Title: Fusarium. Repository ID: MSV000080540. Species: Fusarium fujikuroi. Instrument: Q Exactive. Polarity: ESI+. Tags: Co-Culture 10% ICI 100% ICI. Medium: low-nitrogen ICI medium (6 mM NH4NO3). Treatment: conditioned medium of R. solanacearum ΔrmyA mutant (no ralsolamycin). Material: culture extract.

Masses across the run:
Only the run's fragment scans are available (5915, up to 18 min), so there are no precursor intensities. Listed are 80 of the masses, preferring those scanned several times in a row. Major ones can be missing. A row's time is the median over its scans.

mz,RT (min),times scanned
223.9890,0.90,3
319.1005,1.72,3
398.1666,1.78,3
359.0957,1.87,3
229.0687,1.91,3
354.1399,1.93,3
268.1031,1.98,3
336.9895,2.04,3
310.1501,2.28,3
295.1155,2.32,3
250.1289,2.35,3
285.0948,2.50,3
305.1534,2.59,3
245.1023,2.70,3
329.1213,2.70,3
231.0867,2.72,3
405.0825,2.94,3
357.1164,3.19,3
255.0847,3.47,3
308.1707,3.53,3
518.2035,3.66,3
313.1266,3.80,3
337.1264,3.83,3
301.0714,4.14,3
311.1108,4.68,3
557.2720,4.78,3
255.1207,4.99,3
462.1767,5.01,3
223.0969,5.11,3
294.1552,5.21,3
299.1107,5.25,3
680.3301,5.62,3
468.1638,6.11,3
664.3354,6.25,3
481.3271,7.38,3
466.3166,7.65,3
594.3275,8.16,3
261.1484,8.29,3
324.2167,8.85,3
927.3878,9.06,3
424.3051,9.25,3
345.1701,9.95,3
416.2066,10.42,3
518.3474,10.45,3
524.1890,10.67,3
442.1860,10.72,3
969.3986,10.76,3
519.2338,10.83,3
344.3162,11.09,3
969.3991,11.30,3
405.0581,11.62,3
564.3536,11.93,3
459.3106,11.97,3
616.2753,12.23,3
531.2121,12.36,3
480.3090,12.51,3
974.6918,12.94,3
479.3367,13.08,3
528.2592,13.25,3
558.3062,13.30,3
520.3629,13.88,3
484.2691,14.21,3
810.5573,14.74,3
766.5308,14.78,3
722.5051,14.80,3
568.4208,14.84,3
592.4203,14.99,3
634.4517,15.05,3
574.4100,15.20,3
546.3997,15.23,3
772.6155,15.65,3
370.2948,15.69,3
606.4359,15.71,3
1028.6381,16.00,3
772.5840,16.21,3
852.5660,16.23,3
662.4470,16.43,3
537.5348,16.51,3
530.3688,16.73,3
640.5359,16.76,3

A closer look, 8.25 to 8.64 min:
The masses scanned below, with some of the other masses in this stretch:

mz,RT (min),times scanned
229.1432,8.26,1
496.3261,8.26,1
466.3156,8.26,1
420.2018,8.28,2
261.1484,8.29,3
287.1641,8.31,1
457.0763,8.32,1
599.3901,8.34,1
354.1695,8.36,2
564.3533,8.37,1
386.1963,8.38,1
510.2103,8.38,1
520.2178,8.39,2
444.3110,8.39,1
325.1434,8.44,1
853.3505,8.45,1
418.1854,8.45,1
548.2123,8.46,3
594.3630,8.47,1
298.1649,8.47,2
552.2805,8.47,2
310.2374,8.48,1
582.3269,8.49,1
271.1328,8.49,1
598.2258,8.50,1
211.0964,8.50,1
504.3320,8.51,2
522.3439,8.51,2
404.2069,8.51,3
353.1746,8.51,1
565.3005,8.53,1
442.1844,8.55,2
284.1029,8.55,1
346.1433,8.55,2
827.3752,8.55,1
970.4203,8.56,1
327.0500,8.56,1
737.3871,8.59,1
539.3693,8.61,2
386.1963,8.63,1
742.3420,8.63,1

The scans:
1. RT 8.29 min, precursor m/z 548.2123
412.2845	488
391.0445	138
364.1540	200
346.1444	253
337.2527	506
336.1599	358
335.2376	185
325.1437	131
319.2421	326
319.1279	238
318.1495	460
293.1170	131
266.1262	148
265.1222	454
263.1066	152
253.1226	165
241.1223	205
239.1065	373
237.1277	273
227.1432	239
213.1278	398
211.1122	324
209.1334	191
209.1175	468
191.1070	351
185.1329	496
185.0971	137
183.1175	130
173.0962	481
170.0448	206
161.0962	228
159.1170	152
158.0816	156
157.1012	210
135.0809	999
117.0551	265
C27H34NO11+; most likely C27H33NO11 as [M+H]+. No structure assigned.
Peaks:
  m/z 364.1540 C19H24O7+•
  m/z 336.1599 C21H22NO3+
  m/z 335.2376 C24H31O+
  m/z 325.1437 C20H21O4+
  m/z 319.2421 C24H31+
  m/z 319.1279 C13H21NO8+•
  m/z 318.1495 C21H20NO2+
  m/z 293.1170 C19H17O3+
  m/z 265.1222 C18H17O2+
  m/z 263.1066 C18H15O2+
  m/z 253.1226 C17H17O2+
  m/z 241.1223 C16H17O2+
  m/z 239.1065 C16H15O2+
  m/z 237.1277 C17H17O+
  m/z 227.1432 C16H19O+
  m/z 213.1278 C15H17O+
  m/z 211.1122 C15H15O+
  m/z 209.1334 C16H17+
  m/z 209.1175 C12H17O3+
  m/z 191.1070 C12H15O2+
  m/z 185.1329 C14H17+
  m/z 185.0971 C13H13O+
  m/z 183.1175 C14H15+
  m/z 173.0962 C12H13O+
  m/z 170.0448 C7H8NO4+
  m/z 161.0962 C11H13O+
  m/z 159.1170 C12H15+
  m/z 158.0816 C7H12NO3+
  m/z 157.1012 C12H13+
  m/z 135.0809 C9H11O+
  m/z 117.0551 C5H9O3+

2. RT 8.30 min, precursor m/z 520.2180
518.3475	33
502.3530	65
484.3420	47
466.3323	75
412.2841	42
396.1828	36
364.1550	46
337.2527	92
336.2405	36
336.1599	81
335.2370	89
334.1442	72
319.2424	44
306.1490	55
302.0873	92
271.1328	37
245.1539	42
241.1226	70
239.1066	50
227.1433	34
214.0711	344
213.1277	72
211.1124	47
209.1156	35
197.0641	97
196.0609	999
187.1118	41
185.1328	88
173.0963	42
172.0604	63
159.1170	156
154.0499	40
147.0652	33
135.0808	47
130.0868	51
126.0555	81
Ion formula probably C26H34NO10+. This ion alone may not settle the call.
Peaks:
  m/z 336.1599 C21H22NO3+
  m/z 335.2370 C24H31O+
  m/z 306.1490 C20H20NO2+
  m/z 302.0873 C12H16NO8+
  m/z 245.1539 C16H21O2+
  m/z 241.1226 C16H17O2+
  m/z 239.1066 C16H15O2+
  m/z 214.0711 C9H12NO5+
  m/z 213.1277 C15H17O+
  m/z 211.1124 C15H15O+
  m/z 196.0609 C9H10NO4+
  m/z 187.1118 C13H15O+
  m/z 185.1328 C14H17+
  m/z 173.0963 C12H13O+
  m/z 172.0604 C7H10NO4+
  m/z 159.1170 C12H15+
  m/z 154.0499 C7H8NO3+
  m/z 135.0808 C9H11O+
  m/z 130.0868 C6H12NO2+
  m/z 126.0555 C6H8NO2+

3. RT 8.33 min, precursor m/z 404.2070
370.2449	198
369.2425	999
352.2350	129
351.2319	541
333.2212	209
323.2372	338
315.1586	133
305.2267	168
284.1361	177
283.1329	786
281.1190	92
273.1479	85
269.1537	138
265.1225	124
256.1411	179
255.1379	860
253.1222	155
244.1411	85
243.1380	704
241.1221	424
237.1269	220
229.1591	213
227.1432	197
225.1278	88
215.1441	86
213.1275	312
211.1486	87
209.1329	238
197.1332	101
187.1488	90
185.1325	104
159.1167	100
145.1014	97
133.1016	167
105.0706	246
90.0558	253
Ion formula C22H30NO6+; adduct and structure open.
Peaks:
  m/z 283.1329 C18H19O3+
  m/z 269.1537 C18H21O2+
  m/z 255.1379 C17H19O2+
  m/z 253.1222 C17H17O2+
  m/z 243.1380 C16H19O2+
  m/z 229.1591 C16H21O+
  m/z 227.1432 C16H19O+
  m/z 225.1278 C16H17O+
  m/z 215.1441 C15H19O+
  m/z 213.1275 C15H17O+
  m/z 211.1486 C16H19+
  m/z 209.1329 C16H17+
  m/z 197.1332 C15H17+
  m/z 187.1488 C14H19+
  m/z 185.1325 C14H17+
  m/z 159.1167 C12H15+
  m/z 145.1014 C11H13+
  m/z 133.1016 C10H13+
  m/z 105.0706 C8H9+
  m/z 90.0558 C3H8NO2+

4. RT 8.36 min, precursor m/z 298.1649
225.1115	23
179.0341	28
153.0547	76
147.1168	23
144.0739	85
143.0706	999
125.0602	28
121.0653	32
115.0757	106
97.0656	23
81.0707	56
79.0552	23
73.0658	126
C15H24NO5+; most likely C15H20O5 as [M+NH4]+. No structure assigned.
Peaks:
  m/z 153.0547 C8H9O3+
  m/z 143.0706 C7H11O3+
  m/z 115.0757 C6H11O2+
  m/z 81.0707 C6H9+
  m/z 73.0658 C4H9O+

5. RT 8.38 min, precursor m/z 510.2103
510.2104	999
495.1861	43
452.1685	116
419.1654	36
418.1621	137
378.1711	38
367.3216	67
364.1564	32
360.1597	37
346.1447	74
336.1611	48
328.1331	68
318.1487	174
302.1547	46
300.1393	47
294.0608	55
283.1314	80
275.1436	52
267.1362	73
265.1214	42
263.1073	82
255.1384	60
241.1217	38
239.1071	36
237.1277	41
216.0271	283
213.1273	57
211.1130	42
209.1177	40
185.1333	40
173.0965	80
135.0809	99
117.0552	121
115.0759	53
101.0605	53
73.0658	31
Precursor loses C5H8O4 to 378.1711. Fragments with one fitting formula: 135.0809 C9H11O+, 117.0552 C5H9O3+, 115.0759 C6H11O2+, 101.0605 C5H9O2+, 73.0658 C4H9O+.

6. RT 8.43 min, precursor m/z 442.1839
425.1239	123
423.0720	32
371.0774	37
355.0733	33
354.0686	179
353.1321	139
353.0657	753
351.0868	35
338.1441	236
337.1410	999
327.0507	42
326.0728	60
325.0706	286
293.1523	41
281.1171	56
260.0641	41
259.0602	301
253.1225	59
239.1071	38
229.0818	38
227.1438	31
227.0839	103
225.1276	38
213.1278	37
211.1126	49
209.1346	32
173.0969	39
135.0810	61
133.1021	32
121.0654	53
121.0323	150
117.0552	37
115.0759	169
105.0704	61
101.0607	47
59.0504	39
Ion formula probably C22H29NNaO7+. This ion alone may not settle the call.
Peaks:
  m/z 337.1410 C19H22NaO4+
  m/z 325.0706 C16H14NaO6+
  m/z 293.1523 C18H22NaO2+
  m/z 281.1171 C18H17O3+
  m/z 259.0602 C14H11O5+
  m/z 253.1225 C17H17O2+
  m/z 211.1126 C15H15O+
  m/z 135.0810 C9H11O+
  m/z 121.0654 C8H9O+
  m/z 115.0759 C6H11O2+
  m/z 105.0704 C8H9+
  m/z 101.0607 C5H9O2+

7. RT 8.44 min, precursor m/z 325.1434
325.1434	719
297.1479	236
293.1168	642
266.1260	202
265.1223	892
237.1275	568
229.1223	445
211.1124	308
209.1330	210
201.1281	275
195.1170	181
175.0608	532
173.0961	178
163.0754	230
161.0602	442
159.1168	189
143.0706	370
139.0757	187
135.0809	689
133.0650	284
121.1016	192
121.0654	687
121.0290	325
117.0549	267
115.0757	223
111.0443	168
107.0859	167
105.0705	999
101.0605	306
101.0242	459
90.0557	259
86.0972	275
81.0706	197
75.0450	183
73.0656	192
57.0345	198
Fragments with one fitting formula: 159.1168 C12H15+, 143.0706 C7H11O3+, 135.0809 C9H11O+, 121.1016 C9H13+, 121.0654 C8H9O+, 117.0549 C5H9O3+, 115.0757 C6H11O2+, 111.0443 C6H7O2+, 107.0859 C8H11+, 105.0705 C8H9+, 101.0605 C5H9O2+, 101.0242 C4H5O3+, 90.0557 C3H8NO2+, 86.0972 C5H12N+, 81.0706 C6H9+, 75.0450 C3H7O2+, 73.0656 C4H9O+. Commonly read as 86.0972 (leucine or isoleucine immonium), though other structures fit.

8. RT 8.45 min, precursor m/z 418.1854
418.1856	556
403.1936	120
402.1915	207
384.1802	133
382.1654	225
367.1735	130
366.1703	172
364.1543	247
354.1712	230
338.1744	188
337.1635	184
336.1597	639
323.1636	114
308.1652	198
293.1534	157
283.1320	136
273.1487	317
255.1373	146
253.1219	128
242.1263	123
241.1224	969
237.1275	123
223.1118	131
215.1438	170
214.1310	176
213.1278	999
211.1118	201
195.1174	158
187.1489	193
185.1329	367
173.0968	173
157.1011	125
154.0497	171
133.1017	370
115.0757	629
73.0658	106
C22H28NO7+; most likely C22H27NO7 as [M+H]+. No structure assigned.
Peaks:
  m/z 418.1856 precursor
  m/z 382.1654 C22H24NO5+ (2 H2O lost)
  m/z 364.1543 C22H22NO4+ (3 H2O lost)
  m/z 354.1712 C21H24NO4+ (CH2O2 + H2O lost)
  m/z 338.1744 C18H26O6+•
  m/z 336.1597 C21H22NO3+
  m/z 308.1652 C20H22NO2+
  m/z 273.1487 C17H21O3+
  m/z 241.1224 C16H17O2+
  m/z 237.1275 C17H17O+
  m/z 223.1118 C16H15O+
  m/z 215.1438 C15H19O+
  m/z 213.1278 C15H17O+
  m/z 211.1118 C15H15O+
  m/z 195.1174 C15H15+
  m/z 187.1489 C14H19+
  m/z 185.1329 C14H17+
  m/z 173.0968 C12H13O+
  m/z 157.1011 C12H13+
  m/z 154.0497 C7H8NO3+
  m/z 133.1017 C10H13+
  m/z 115.0757 C6H11O2+
  m/z 73.0658 C4H9O+

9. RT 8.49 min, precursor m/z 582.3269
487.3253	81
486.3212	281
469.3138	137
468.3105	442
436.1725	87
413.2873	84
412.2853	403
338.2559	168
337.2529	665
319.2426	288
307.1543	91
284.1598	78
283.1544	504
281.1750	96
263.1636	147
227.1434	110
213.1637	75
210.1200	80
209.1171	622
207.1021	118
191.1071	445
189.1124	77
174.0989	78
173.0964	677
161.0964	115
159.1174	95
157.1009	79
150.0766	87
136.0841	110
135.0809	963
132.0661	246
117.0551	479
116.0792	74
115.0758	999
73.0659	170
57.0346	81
Ion formula C30H48NO10+; adduct and structure open. Likely class: Benzene and substituted derivatives.
Peaks:
  m/z 412.2853 C26H38NO3+
  m/z 337.2529 C24H33O+
  m/z 319.2426 C24H31+
  m/z 307.1543 C17H23O5+
  m/z 283.1544 C15H23O5+
  m/z 281.1750 C16H25O4+
  m/z 227.1434 C16H19O+
  m/z 213.1637 C16H21+
  m/z 209.1171 C12H17O3+
  m/z 207.1021 C12H15O3+
  m/z 191.1071 C12H15O2+
  m/z 189.1124 C9H17O4+
  m/z 173.0964 C12H13O+
  m/z 161.0964 C11H13O+
  m/z 159.1174 C12H15+
  m/z 157.1009 C12H13+
  m/z 150.0766 C5H12NO4+
  m/z 135.0809 C9H11O+
  m/z 117.0551 C5H9O3+
  m/z 115.0758 C6H11O2+
  m/z 73.0659 C4H9O+
  m/z 57.0346 C3H5O+

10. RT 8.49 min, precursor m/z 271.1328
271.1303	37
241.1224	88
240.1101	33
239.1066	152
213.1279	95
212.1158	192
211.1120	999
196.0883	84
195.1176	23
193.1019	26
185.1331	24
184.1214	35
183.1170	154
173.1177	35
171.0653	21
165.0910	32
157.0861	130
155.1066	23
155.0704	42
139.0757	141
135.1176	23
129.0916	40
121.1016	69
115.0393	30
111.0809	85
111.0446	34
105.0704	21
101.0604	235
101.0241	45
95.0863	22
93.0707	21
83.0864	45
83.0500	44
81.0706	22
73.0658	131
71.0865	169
Ion formula probably C17H19O3+.
Chance of each structure for C17H20O4 [M+H-H2O]+:
  C=C1C(=O)OC2C1CCC(=C)C1CC(OC(C)=O)C(=C)C12 (14%)
  other (86%)
Peaks:
  m/z 241.1224 C16H17O2+ (CH2O lost)
  m/z 239.1066 C16H15O2+ (CH4O lost)
  m/z 213.1279 C15H17O+ (C2H2O2 lost)
  m/z 211.1120 C15H15O+ (C2H4O2 lost)
  m/z 183.1170 C14H15+ (C3H4O3 lost)
  m/z 157.0861 C8H13O3+
  m/z 155.0704 C8H11O3+
  m/z 139.0757 C8H11O2+
  m/z 129.0916 C7H13O2+
  m/z 121.1016 C9H13+
  m/z 111.0809 C7H11O+
  m/z 101.0604 C5H9O2+
  m/z 101.0241 C4H5O3+
  m/z 83.0864 C6H11+
  m/z 83.0500 C5H7O+
  m/z 73.0658 C4H9O+
  m/z 71.0865 C5H11+

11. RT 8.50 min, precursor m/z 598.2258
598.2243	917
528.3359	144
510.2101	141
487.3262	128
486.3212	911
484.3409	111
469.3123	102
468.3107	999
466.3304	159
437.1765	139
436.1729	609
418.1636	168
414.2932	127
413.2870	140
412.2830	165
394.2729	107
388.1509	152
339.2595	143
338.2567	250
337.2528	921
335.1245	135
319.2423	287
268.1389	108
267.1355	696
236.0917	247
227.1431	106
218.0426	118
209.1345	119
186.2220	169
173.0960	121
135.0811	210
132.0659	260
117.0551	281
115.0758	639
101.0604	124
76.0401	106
Precursor loses C6H12O6 to 418.1636. Fragments with one fitting formula: 135.0811 C9H11O+, 132.0659 C5H10NO3+, 117.0551 C5H9O3+, 115.0758 C6H11O2+, 101.0604 C5H9O2+, 76.0401 C2H6NO2+.

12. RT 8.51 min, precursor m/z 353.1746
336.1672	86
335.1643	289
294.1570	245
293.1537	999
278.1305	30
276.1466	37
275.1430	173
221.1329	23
Precursor ion composition C22H25O4+; no structure assigned.
Peaks:
  m/z 335.1643 C22H23O3+ (H2O lost)
  m/z 293.1537 C20H21O2+ (C2H4O2 lost)
  m/z 275.1430 C20H19O+ (C2H6O3 lost)

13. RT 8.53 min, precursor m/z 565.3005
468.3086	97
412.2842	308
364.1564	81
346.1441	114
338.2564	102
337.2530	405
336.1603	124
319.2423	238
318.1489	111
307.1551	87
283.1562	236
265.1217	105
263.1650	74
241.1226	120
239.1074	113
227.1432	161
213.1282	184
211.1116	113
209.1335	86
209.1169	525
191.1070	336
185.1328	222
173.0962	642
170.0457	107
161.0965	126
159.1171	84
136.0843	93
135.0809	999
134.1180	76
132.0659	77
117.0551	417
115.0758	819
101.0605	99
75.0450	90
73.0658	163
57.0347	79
C30H45O10+; most likely C30H44O10 as [M+H]+. No structure assigned. Likely class: Benzene and substituted derivatives.
Peaks:
  m/z 412.2842 C23H40O6+•
  m/z 337.2530 C24H33O+
  m/z 319.2423 C24H31+
  m/z 307.1551 C17H23O5+
  m/z 283.1562 C15H23O5+
  m/z 263.1650 C16H23O3+
  m/z 241.1226 C16H17O2+
  m/z 239.1074 C16H15O2+
  m/z 227.1432 C16H19O+
  m/z 213.1282 C15H17O+
  m/z 211.1116 C15H15O+
  m/z 209.1335 C16H17+
  m/z 191.1070 C12H15O2+
  m/z 185.1328 C14H17+
  m/z 173.0962 C12H13O+
  m/z 161.0965 C11H13O+
  m/z 159.1171 C12H15+
  m/z 135.0809 C9H11O+
  m/z 117.0551 C5H9O3+
  m/z 115.0758 C6H11O2+
  m/z 101.0605 C5H9O2+
  m/z 75.0450 C3H7O2+
  m/z 73.0658 C4H9O+
  m/z 57.0347 C3H5O+

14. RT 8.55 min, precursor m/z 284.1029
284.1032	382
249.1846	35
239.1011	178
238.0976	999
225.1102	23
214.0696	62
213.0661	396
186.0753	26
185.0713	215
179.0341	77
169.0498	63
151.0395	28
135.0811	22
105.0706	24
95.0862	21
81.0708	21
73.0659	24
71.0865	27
C15H14N3O3+; most likely C15H13N3O3 as [M+H]+. No structure assigned.
Chance of each structure for C15H13N3O3 [M+H]+:
  2-(9H-pyrido[3,4-b]indole-3-carbonylamino)propanoic acid, CC(NC(=O)c1cc2c(cn1)[nH]c1ccccc12)C(=O)O (28%)
  CC(NC(=O)c1nccc2c1[nH]c1ccccc12)C(=O)O (in silico) (5%)
  other (67%)
Peaks:
  m/z 284.1032 precursor
  m/z 238.0976 C14H12N3O+ (CH2O2 lost)
  m/z 213.0661 C12H9N2O2+ (C3H5NO lost)
  m/z 185.0713 C11H9N2O+ (C4H5NO2 lost)

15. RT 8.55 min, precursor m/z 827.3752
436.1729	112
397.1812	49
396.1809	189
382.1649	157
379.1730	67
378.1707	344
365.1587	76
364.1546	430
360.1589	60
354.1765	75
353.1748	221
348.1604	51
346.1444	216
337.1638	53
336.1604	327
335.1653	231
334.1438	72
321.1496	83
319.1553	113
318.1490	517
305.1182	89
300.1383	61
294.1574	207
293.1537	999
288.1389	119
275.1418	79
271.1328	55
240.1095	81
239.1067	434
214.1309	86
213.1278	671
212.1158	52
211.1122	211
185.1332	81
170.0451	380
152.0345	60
Ion formula probably C46H55N2O12+. This scan alone may not settle the call.
Peaks:
  m/z 436.1729 C32H22NO+
  m/z 397.1812 C27H25O3+
  m/z 396.1809 C23H26NO5+
  m/z 382.1649 C22H24NO5+
  m/z 378.1707 C23H24NO4+
  m/z 364.1546 C22H22NO4+
  m/z 353.1748 C22H25O4+
  m/z 348.1604 C22H22NO3+
  m/z 346.1444 C22H20NO3+
  m/z 336.1604 C21H22NO3+
  m/z 335.1653 C22H23O3+
  m/z 334.1438 C21H20NO3+
  m/z 321.1496 C21H21O3+
  m/z 318.1490 C21H20NO2+
  m/z 305.1182 C20H17O3+
  m/z 300.1383 C21H18NO+
  m/z 293.1537 C20H21O2+
  m/z 288.1389 C20H18NO+
  m/z 271.1328 C17H19O3+
  m/z 239.1067 C16H15O2+
  m/z 213.1278 C15H17O+
  m/z 211.1122 C15H15O+
  m/z 185.1332 C14H17+
  m/z 170.0451 C7H8NO4+
  m/z 152.0345 C7H6NO3+

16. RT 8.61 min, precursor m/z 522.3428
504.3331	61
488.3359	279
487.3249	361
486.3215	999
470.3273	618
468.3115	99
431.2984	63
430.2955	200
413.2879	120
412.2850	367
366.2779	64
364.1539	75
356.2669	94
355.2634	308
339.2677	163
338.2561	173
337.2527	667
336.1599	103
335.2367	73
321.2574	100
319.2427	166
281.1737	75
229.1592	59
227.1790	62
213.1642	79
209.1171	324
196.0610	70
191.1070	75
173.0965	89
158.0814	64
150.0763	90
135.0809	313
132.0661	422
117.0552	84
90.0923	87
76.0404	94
C29H48NO7+; most likely C29H47NO7 as [M+H]+. No structure assigned. Likely class: Steroids and steroid derivatives.
Peaks:
  m/z 504.3331 C29H46NO6+ (H2O lost)
  m/z 486.3215 C29H44NO5+ (2 H2O lost)
  m/z 468.3115 C29H42NO4+ (3 H2O lost)
  m/z 430.2955 C26H40NO4+ (C3H8O3 lost)
  m/z 412.2850 C26H38NO3+
  m/z 355.2634 C24H35O2+
  m/z 229.1592 C16H21O+
  m/z 213.1642 C16H21+
  m/z 209.1171 C12H17O3+
  m/z 196.0610 C9H10NO4+
  m/z 191.1070 C12H15O2+
  m/z 173.0965 C12H13O+
  m/z 158.0814 C7H12NO3+
  m/z 150.0763 C5H12NO4+
  m/z 135.0809 C9H11O+
  m/z 132.0661 C5H10NO3+
  m/z 117.0552 C5H9O3+
  m/z 90.0923 C4H12NO+
  m/z 76.0404 C2H6NO2+

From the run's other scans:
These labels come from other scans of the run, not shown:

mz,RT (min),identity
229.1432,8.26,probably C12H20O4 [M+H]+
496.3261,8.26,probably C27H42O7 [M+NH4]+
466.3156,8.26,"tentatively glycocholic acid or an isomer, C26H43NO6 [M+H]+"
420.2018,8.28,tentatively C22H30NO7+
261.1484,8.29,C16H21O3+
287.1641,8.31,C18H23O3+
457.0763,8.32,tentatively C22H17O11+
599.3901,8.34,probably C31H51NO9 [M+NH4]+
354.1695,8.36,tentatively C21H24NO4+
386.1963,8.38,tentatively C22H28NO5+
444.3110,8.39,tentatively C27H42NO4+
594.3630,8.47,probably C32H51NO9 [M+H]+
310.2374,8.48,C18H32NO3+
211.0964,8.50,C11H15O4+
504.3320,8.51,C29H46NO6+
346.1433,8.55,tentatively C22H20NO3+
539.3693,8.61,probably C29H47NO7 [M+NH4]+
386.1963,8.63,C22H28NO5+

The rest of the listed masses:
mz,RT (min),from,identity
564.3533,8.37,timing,probably [M+H-H2O]+ of the molecule that gives 599.3901 (C31H51NO9)
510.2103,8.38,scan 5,unknown
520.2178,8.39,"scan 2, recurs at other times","tentatively C26H34NO10+ (perhaps background, or a peak's tail)"
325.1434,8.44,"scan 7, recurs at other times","unknown (perhaps background, or a peak's tail)"
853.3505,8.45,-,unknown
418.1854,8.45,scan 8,probably C22H27NO7 [M+H]+
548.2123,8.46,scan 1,probably C27H33NO11 [M+H]+
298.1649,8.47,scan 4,probably C15H20O5 [M+NH4]+
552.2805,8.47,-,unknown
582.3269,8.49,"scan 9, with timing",probably [M+NH4]+ of the molecule that gives 565.3005 (C30H44O10)
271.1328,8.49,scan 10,tentatively C17H19O3+
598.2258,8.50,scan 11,unknown
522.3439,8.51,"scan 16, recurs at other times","probably C29H47NO7 [M+H]+ (perhaps background, or a peak's tail)"
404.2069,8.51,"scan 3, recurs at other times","C22H30NO6+ (perhaps background, or a peak's tail)"
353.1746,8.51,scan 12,C22H25O4+
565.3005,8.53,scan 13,probably C30H44O10 [M+H]+
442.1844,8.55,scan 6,tentatively C22H29NNaO7+
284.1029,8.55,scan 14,probably C15H13N3O3 [M+H]+
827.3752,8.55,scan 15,tentatively C46H55N2O12+
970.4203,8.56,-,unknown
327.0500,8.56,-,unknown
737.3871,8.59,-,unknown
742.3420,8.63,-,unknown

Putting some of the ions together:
- At 8.34 min, 2 masses probably come from one molecule, C31H51NO9: 599.3901 [M+NH4]+ and 564.3533 [M+H-H2O]+.
- At 8.53 min, 2 masses probably come from one molecule, C30H44O10: 565.3005 [M+H]+ and 582.3269 [M+NH4]+.